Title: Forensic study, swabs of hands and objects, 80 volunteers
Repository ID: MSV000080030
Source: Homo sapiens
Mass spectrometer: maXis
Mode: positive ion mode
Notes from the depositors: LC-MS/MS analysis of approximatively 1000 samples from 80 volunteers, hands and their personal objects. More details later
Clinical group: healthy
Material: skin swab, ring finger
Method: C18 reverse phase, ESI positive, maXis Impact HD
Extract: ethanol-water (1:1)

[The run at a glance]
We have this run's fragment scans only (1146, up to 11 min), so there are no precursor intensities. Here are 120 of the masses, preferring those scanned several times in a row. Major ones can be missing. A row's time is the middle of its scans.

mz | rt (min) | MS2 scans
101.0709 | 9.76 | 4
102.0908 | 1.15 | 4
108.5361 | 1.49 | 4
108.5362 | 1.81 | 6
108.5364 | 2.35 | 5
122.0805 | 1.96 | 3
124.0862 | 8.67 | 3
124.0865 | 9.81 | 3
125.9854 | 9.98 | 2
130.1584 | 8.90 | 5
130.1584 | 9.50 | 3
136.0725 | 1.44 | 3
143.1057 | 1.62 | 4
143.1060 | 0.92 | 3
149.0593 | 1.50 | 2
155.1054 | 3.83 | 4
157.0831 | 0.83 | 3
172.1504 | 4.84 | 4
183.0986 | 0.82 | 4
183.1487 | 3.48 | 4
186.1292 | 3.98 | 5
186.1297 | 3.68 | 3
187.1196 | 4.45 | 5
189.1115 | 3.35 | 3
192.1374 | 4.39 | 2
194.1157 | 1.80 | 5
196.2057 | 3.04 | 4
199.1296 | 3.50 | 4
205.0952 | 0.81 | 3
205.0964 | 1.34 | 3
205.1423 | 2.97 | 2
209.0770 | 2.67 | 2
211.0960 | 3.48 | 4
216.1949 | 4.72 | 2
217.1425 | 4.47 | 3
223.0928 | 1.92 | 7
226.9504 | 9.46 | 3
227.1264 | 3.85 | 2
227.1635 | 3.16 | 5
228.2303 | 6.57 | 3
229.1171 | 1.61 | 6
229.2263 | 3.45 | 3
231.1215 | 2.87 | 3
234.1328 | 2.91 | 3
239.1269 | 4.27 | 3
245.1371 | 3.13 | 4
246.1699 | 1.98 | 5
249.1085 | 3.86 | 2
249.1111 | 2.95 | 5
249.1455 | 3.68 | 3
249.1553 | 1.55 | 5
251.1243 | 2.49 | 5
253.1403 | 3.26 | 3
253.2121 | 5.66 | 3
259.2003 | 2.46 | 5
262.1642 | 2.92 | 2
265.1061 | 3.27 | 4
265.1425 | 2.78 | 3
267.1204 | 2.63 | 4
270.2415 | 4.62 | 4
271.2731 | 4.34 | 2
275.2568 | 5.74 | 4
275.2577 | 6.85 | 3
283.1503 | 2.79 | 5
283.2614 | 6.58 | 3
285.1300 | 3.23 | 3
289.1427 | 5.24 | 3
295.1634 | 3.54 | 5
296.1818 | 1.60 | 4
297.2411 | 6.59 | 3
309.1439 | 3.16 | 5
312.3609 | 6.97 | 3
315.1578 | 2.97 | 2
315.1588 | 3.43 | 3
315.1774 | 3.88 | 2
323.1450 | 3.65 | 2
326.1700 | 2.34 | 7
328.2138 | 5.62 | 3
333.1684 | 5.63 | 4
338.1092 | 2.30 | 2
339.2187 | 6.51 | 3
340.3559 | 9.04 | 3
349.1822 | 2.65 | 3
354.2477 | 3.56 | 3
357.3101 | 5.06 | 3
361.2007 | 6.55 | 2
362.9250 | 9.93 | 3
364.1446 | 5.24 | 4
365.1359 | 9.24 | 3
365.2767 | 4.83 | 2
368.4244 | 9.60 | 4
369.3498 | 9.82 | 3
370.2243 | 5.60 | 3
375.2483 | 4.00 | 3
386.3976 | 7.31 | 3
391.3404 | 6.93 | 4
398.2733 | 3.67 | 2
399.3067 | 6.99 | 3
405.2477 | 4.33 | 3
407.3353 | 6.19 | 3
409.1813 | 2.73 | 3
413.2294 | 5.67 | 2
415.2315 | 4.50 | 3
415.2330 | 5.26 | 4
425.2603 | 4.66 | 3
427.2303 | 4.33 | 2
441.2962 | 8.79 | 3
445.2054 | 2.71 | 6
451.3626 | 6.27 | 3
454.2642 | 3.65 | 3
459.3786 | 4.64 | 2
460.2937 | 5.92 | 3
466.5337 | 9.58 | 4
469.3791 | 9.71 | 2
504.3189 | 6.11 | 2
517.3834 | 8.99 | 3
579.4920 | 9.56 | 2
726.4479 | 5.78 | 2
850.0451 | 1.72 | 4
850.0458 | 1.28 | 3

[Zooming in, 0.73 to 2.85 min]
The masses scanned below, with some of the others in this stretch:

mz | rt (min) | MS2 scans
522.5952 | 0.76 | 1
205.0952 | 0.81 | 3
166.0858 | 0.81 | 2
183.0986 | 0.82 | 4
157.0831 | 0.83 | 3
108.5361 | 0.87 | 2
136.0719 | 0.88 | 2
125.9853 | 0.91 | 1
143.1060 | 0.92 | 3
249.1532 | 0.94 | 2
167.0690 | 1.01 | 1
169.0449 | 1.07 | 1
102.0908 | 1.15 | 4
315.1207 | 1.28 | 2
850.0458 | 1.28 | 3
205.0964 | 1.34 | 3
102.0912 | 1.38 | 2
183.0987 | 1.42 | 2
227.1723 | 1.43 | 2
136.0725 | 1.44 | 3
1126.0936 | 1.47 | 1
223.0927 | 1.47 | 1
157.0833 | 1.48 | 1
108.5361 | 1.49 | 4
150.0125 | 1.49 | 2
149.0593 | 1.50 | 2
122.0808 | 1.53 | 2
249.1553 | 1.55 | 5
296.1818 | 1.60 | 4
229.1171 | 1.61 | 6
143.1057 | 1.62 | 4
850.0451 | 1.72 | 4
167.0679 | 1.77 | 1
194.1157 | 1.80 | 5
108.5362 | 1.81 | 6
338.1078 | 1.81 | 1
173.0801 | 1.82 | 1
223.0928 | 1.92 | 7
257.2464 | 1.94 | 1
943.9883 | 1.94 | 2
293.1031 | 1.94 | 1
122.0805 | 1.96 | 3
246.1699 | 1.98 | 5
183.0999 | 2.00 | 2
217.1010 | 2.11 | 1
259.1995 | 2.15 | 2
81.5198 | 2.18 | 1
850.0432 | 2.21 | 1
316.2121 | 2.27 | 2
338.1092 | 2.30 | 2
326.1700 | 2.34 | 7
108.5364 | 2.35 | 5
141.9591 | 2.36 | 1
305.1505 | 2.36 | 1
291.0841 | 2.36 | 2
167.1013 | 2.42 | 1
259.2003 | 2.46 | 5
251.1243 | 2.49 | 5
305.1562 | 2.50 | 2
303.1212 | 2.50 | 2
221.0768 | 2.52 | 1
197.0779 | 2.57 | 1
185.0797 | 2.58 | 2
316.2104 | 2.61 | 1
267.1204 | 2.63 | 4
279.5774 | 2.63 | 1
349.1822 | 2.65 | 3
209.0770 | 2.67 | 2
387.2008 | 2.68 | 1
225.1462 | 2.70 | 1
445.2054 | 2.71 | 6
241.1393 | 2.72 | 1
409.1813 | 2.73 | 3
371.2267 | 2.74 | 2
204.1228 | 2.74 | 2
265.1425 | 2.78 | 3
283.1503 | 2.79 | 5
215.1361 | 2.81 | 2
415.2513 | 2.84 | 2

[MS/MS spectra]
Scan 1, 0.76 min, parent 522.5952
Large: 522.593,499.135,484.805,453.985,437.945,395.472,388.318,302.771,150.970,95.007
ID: Best ion formula, uncertain: C36H76N+. Much of the strong signal is not assigned to this ion.

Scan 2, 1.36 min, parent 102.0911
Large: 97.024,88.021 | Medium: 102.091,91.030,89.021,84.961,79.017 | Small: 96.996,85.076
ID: Best ion formula, uncertain: C5H12NO+. A better scan would help confirm this. Much of the strong signal is not assigned to this ion.

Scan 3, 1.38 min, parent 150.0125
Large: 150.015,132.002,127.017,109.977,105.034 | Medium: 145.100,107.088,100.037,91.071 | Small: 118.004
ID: Precursor loses H2O to 132.002.

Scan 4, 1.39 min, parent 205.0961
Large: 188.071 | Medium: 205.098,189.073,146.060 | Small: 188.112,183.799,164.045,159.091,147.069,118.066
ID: Likely Tryptophan, NC(Cc1c[nH]c2ccccc12)C(=O)O (C11H12N2O2, [M+H]+). Class: Indoles and derivatives. A better scan would help confirm this.
Structure candidates for C11H12N2O2 [M+H]+, most likely first: 87% Tryptophan, NC(Cc1c[nH]c2ccccc12)C(=O)O; 13% something else
Peak assignments: 146.060 C9H8NO+ (loss of C2H5NO); 159.091 C10H11N2+ tryptophan immonium; 188.071 C11H10NO2+ (loss of NH3); 205.098 precursor

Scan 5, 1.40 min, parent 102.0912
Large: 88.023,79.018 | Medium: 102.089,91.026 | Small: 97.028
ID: Best ion formula, uncertain: C5H12NO+. Much of the strong signal is not assigned to this ion.

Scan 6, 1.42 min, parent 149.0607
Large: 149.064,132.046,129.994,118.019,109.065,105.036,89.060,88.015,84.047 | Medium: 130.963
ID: Precursor loses CH5N to 118.019. Fragments with one fitting formula: 109.065 C7H9O+.

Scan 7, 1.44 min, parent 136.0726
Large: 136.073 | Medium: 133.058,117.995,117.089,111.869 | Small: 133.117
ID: Best ion formula, uncertain: C6H11NNaO+. A better scan would help confirm this.

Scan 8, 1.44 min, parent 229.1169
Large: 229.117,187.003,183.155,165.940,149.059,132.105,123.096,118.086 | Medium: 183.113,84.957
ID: Best ion formula, uncertain: C10H17N2O4+. A better scan would help confirm this.

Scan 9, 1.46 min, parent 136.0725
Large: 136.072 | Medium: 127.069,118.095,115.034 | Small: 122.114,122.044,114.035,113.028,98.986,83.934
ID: Best ion formula, uncertain: C6H11NNaO+. A better scan would help confirm this.

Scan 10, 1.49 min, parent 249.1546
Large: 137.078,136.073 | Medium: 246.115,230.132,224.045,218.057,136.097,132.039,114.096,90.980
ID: Best ion formula, uncertain: C12H22N2NaO2+. This ion alone may not settle the call. Much of the strong signal is not assigned to this ion.

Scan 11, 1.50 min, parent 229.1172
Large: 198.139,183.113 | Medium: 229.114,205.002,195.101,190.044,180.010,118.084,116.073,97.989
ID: Best ion formula, uncertain: C10H17N2O4+. A better scan would help confirm this. Much of the strong signal is not assigned to this ion.

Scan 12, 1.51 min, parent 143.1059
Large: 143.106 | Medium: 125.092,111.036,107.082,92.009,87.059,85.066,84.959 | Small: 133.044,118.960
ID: Composition C8H15O2+; not identified further.

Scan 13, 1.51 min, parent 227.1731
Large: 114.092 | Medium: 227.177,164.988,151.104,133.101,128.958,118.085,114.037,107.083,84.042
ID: Best ion formula, uncertain: C12H23N2O2+. A better scan would help confirm this. Much of the strong signal is not assigned to this ion.

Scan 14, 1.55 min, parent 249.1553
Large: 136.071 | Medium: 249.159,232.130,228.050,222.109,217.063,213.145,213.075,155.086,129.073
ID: Best ion formula, uncertain: C12H22N2NaO2+. This ion alone may not settle the call. Much of the strong signal is not assigned to this ion.

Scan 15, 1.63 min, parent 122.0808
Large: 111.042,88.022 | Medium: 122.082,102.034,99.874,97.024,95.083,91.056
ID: Best ion formula, uncertain: C4H12NO3+. A better scan would help confirm this. Much of the strong signal is not assigned to this ion.

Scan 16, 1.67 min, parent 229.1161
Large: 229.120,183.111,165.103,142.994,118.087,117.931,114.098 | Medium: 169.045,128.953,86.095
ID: Precursor loses CH2O2 to 183.111. Fragments with one fitting formula: 118.087 C5H12NO2+, 86.095 C5H12N+. Commonly read as 86.095 (leucine or isoleucine immonium), though other structures fit.

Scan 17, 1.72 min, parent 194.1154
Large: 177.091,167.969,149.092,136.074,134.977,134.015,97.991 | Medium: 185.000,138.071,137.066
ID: Best ion formula, uncertain: C11H16NO2+. A better scan would help confirm this. Much of the strong signal is not assigned to this ion.

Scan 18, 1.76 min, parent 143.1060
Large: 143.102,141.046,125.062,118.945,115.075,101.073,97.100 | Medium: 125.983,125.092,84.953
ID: Composition C8H15O2+; not identified further.

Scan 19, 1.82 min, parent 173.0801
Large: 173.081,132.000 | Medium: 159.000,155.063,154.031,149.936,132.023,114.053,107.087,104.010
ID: Best ion formula, uncertain: C8H13O4+. The call may need more than this one scan. Much of the strong signal is not assigned to this ion.

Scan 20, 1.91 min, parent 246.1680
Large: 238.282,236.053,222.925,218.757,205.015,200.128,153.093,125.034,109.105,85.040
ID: Best ion formula, uncertain: C12H24NO4+. A better scan would help confirm this. Much of the strong signal is not assigned to this ion.

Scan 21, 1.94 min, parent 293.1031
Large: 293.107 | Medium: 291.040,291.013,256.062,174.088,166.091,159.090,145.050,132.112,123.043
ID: Fragments with one fitting formula: 132.112 C5H14N3O+.

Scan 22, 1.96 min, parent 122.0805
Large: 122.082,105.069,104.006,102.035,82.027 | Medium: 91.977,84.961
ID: Best ion formula, uncertain: C4H12NO3+. Much of the strong signal is not assigned to this ion.

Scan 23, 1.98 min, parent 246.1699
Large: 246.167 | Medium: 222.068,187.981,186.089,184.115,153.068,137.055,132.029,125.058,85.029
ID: Fragments with one fitting formula: 85.029 C4H5O2+.

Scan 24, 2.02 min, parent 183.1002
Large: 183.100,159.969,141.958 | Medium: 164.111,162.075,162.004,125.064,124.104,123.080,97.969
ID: Best ion formula, uncertain: C10H15O3+. A better scan would help confirm this. Much of the strong signal is not assigned to this ion.

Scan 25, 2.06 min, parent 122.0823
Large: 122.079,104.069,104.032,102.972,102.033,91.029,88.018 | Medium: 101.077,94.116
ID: Unknown.

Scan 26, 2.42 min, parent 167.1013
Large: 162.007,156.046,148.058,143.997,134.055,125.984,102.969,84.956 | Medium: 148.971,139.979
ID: Not annotated.

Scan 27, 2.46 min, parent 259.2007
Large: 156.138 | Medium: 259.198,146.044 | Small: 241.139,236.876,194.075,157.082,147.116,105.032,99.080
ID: Ranked ion formulas (unconfirmed): C13H27N2O3+ 0.20.

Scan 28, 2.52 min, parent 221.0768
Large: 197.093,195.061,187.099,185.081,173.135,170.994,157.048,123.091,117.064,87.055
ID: Fragments with one fitting formula: 117.064 C4H9N2O2+, 87.055 C3H7N2O+.

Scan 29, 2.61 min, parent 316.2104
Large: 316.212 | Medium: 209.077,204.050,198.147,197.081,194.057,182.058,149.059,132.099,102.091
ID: Best ion formula, uncertain: C16H30NO5+. Much of the strong signal is not assigned to this ion.

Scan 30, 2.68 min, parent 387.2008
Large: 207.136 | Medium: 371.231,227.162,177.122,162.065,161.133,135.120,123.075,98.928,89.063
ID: Precursor loses C6H12O6 to 207.136. Fragments with one fitting formula: 161.133 C12H17+.

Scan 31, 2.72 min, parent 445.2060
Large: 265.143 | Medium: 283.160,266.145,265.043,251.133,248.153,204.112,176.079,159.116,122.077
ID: Best ion formula, uncertain: C21H33O10+. A better scan would help confirm this. Much of the strong signal is not assigned to this ion.

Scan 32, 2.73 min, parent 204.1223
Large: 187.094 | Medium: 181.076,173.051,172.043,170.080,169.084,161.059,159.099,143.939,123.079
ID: Composition C9H18NO4+; not identified further. Much of the strong signal is not assigned to this ion.

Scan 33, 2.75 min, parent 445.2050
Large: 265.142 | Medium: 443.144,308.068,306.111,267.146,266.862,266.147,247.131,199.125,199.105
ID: Best ion formula, uncertain: C21H33O10+. A better scan would help confirm this. Much of the strong signal is not assigned to this ion.

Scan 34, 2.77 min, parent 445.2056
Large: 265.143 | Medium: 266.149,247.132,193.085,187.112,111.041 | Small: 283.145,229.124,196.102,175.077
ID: Tentatively dihydrophaseic acid 4-O-glucoside, CC(C=CC1(O)C2(C)COC1(C)CC(OC1OC(CO)C(O)C(O)C1O)C2)=CC(=O)O or a related isomer (C21H32O10, [M+H]+).
Peak assignments: 187.112 C13H15O+; 193.085 C11H13O3+; 247.132 C15H19O3+; 265.143 C15H21O4+

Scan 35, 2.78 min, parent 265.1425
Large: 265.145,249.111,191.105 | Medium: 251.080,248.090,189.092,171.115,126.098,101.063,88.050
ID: Likely formula C15H20O4 ([M+H]+, ion C15H21O4+). Much of the strong signal is not assigned to this ion.

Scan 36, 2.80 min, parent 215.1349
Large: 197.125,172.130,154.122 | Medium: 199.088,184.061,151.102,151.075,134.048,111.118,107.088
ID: Precursor loses H2O to 197.125, HNCO to 172.130.

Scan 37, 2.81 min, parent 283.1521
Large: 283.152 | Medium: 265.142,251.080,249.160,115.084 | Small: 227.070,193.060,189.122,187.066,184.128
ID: Best ion formula, uncertain: C15H23O5+. This ion alone may not settle the call. Much of the strong signal is not assigned to this ion.

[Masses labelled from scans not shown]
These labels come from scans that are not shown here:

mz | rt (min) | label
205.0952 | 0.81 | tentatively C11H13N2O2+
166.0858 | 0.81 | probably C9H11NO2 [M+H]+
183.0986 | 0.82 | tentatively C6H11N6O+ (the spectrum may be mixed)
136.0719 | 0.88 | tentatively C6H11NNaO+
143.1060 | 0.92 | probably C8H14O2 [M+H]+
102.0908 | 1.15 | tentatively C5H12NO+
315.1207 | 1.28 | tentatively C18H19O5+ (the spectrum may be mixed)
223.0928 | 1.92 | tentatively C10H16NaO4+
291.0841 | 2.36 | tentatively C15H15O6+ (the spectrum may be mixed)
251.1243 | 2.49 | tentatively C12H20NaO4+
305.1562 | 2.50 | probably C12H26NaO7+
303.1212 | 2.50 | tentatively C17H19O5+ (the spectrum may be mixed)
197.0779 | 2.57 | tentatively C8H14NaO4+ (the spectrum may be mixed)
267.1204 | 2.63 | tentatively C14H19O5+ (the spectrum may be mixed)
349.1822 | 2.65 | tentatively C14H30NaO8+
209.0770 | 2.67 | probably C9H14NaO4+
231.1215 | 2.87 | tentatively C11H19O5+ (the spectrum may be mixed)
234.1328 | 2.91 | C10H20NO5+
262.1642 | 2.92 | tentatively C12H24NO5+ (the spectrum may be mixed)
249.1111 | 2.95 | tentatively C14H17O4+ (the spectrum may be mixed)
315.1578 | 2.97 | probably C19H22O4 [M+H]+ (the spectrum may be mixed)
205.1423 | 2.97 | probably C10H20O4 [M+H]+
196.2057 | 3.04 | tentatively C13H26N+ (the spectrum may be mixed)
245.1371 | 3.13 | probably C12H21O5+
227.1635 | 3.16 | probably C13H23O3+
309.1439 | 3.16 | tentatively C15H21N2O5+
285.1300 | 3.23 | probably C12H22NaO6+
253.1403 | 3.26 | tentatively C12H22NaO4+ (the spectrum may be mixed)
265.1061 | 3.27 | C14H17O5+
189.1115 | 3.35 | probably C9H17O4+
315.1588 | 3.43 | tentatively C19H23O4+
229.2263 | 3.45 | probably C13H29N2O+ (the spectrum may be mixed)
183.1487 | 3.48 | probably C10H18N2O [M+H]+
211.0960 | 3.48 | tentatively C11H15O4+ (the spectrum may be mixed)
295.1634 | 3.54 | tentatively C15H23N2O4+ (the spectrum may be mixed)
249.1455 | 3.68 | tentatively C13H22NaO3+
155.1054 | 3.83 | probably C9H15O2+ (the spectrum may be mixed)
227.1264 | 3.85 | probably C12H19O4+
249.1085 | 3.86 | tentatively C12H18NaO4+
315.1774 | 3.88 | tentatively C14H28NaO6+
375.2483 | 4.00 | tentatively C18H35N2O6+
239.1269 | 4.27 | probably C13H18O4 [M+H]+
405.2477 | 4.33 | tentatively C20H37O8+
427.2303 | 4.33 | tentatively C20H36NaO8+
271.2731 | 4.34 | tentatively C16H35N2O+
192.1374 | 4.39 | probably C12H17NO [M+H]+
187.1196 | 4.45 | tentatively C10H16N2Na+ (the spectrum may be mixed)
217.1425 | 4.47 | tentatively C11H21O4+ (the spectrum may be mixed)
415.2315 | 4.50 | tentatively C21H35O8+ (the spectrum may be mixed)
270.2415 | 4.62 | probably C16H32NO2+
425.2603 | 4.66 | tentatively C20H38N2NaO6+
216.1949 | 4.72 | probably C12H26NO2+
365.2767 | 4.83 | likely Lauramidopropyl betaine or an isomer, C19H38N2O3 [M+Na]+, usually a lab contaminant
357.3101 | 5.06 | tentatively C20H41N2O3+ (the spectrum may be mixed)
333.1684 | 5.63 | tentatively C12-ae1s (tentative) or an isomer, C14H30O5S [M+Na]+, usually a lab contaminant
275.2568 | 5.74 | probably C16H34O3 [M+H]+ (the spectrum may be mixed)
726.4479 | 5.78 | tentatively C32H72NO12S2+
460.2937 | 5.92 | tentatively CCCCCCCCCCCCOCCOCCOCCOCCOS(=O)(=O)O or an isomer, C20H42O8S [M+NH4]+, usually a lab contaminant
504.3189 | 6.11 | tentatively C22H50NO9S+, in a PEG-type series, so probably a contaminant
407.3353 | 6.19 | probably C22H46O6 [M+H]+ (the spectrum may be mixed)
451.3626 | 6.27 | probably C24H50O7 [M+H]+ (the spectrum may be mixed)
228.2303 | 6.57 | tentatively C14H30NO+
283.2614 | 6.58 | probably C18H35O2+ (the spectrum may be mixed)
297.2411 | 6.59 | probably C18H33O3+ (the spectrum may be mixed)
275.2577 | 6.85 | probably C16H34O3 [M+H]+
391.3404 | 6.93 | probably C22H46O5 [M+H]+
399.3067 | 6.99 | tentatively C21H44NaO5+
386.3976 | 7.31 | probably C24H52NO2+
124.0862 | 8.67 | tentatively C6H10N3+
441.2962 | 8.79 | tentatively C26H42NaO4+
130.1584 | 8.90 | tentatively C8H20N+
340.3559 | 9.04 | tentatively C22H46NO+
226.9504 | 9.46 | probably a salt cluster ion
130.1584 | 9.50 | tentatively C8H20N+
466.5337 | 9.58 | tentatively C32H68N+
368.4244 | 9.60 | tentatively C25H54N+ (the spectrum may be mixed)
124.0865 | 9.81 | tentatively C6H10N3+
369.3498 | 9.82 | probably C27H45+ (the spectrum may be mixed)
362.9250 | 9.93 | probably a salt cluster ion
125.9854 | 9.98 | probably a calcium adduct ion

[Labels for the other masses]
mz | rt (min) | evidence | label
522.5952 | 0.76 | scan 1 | tentatively C36H76N+ (the spectrum may be mixed)
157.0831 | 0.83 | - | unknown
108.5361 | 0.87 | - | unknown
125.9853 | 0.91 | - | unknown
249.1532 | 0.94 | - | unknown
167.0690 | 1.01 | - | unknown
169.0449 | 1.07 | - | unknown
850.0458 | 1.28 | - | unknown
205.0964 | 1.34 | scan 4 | likely Tryptophan, C11H12N2O2 [M+H]+
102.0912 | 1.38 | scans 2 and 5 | tentatively C5H12NO+ (the spectrum may be mixed)
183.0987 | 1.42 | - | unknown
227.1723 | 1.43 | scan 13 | tentatively C12H23N2O2+ (the spectrum may be mixed)
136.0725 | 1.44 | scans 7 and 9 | tentatively C6H11NNaO+
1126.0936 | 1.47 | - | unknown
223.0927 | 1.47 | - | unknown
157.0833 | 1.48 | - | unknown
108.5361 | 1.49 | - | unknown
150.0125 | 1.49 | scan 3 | unknown
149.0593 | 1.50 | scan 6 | unknown
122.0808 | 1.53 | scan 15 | tentatively C4H12NO3+ (the spectrum may be mixed)
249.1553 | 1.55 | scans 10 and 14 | tentatively C12H22N2NaO2+ (the spectrum may be mixed)
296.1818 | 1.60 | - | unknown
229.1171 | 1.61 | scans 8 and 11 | tentatively C10H17N2O4+
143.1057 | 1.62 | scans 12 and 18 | probably C8H15O2+
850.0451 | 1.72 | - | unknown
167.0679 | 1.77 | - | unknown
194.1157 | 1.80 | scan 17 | tentatively C11H16NO2+ (the spectrum may be mixed)
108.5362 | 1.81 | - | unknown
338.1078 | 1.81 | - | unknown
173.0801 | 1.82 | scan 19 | tentatively C8H13O4+ (the spectrum may be mixed)
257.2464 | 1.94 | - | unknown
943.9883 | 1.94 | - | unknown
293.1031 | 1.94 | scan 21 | unknown
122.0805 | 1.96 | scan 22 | tentatively C4H12NO3+ (the spectrum may be mixed)
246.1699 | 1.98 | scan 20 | tentatively C12H24NO4+ (the spectrum may be mixed)
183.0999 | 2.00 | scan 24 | tentatively C10H15O3+ (the spectrum may be mixed)
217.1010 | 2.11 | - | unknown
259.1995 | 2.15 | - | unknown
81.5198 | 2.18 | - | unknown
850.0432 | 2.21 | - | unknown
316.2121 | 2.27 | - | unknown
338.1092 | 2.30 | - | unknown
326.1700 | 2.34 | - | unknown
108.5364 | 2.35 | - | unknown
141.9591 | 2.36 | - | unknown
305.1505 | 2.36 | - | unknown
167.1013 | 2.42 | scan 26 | unknown
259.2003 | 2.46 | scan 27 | unknown
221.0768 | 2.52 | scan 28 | unknown
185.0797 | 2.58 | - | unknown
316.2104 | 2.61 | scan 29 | tentatively C16H30NO5+ (the spectrum may be mixed)
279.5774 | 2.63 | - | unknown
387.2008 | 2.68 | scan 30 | unknown
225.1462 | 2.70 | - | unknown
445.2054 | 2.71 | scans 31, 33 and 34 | tentatively dihydrophaseic acid 4-O-glucoside or an isomer, C21H32O10 [M+H]+
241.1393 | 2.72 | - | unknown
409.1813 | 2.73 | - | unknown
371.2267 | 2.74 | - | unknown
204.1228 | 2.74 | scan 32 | probably C9H18NO4+ (the spectrum may be mixed)
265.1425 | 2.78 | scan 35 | probably C15H20O4 [M+H]+ (the spectrum may be mixed)
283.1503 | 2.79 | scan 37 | tentatively C15H23O5+ (the spectrum may be mixed)
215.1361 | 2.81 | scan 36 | unknown
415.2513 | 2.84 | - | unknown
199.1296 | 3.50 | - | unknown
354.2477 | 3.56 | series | probably an ethoxylated polymer, in a series with steps of C2H4O
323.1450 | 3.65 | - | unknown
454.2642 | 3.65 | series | probably an ethoxylated polymer, in a series with steps of C2H4O
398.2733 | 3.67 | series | probably an ethoxylated polymer, in a series with steps of C2H4O
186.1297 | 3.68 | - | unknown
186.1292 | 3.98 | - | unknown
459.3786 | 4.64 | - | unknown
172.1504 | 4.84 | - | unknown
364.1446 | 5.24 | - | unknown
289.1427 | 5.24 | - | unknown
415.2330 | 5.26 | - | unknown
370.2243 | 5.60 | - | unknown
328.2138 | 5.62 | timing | probably [M+NH4]+ of the molecule that gives 333.1684 (tentatively C12-ae1s (tentative) or an isomer), usually a lab contaminant
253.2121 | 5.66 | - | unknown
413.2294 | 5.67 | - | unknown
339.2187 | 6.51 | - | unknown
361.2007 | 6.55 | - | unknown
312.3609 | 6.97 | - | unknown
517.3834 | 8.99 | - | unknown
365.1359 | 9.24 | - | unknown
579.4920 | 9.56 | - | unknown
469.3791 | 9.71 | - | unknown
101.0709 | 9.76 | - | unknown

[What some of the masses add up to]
- At 5.63 min, 2 masses probably come from one molecule, tentatively C12-ae1s (tentative) or an isomer (C14H30O5S), usually a lab contaminant: 333.1684 [M+Na]+ and 328.2138 [M+NH4]+.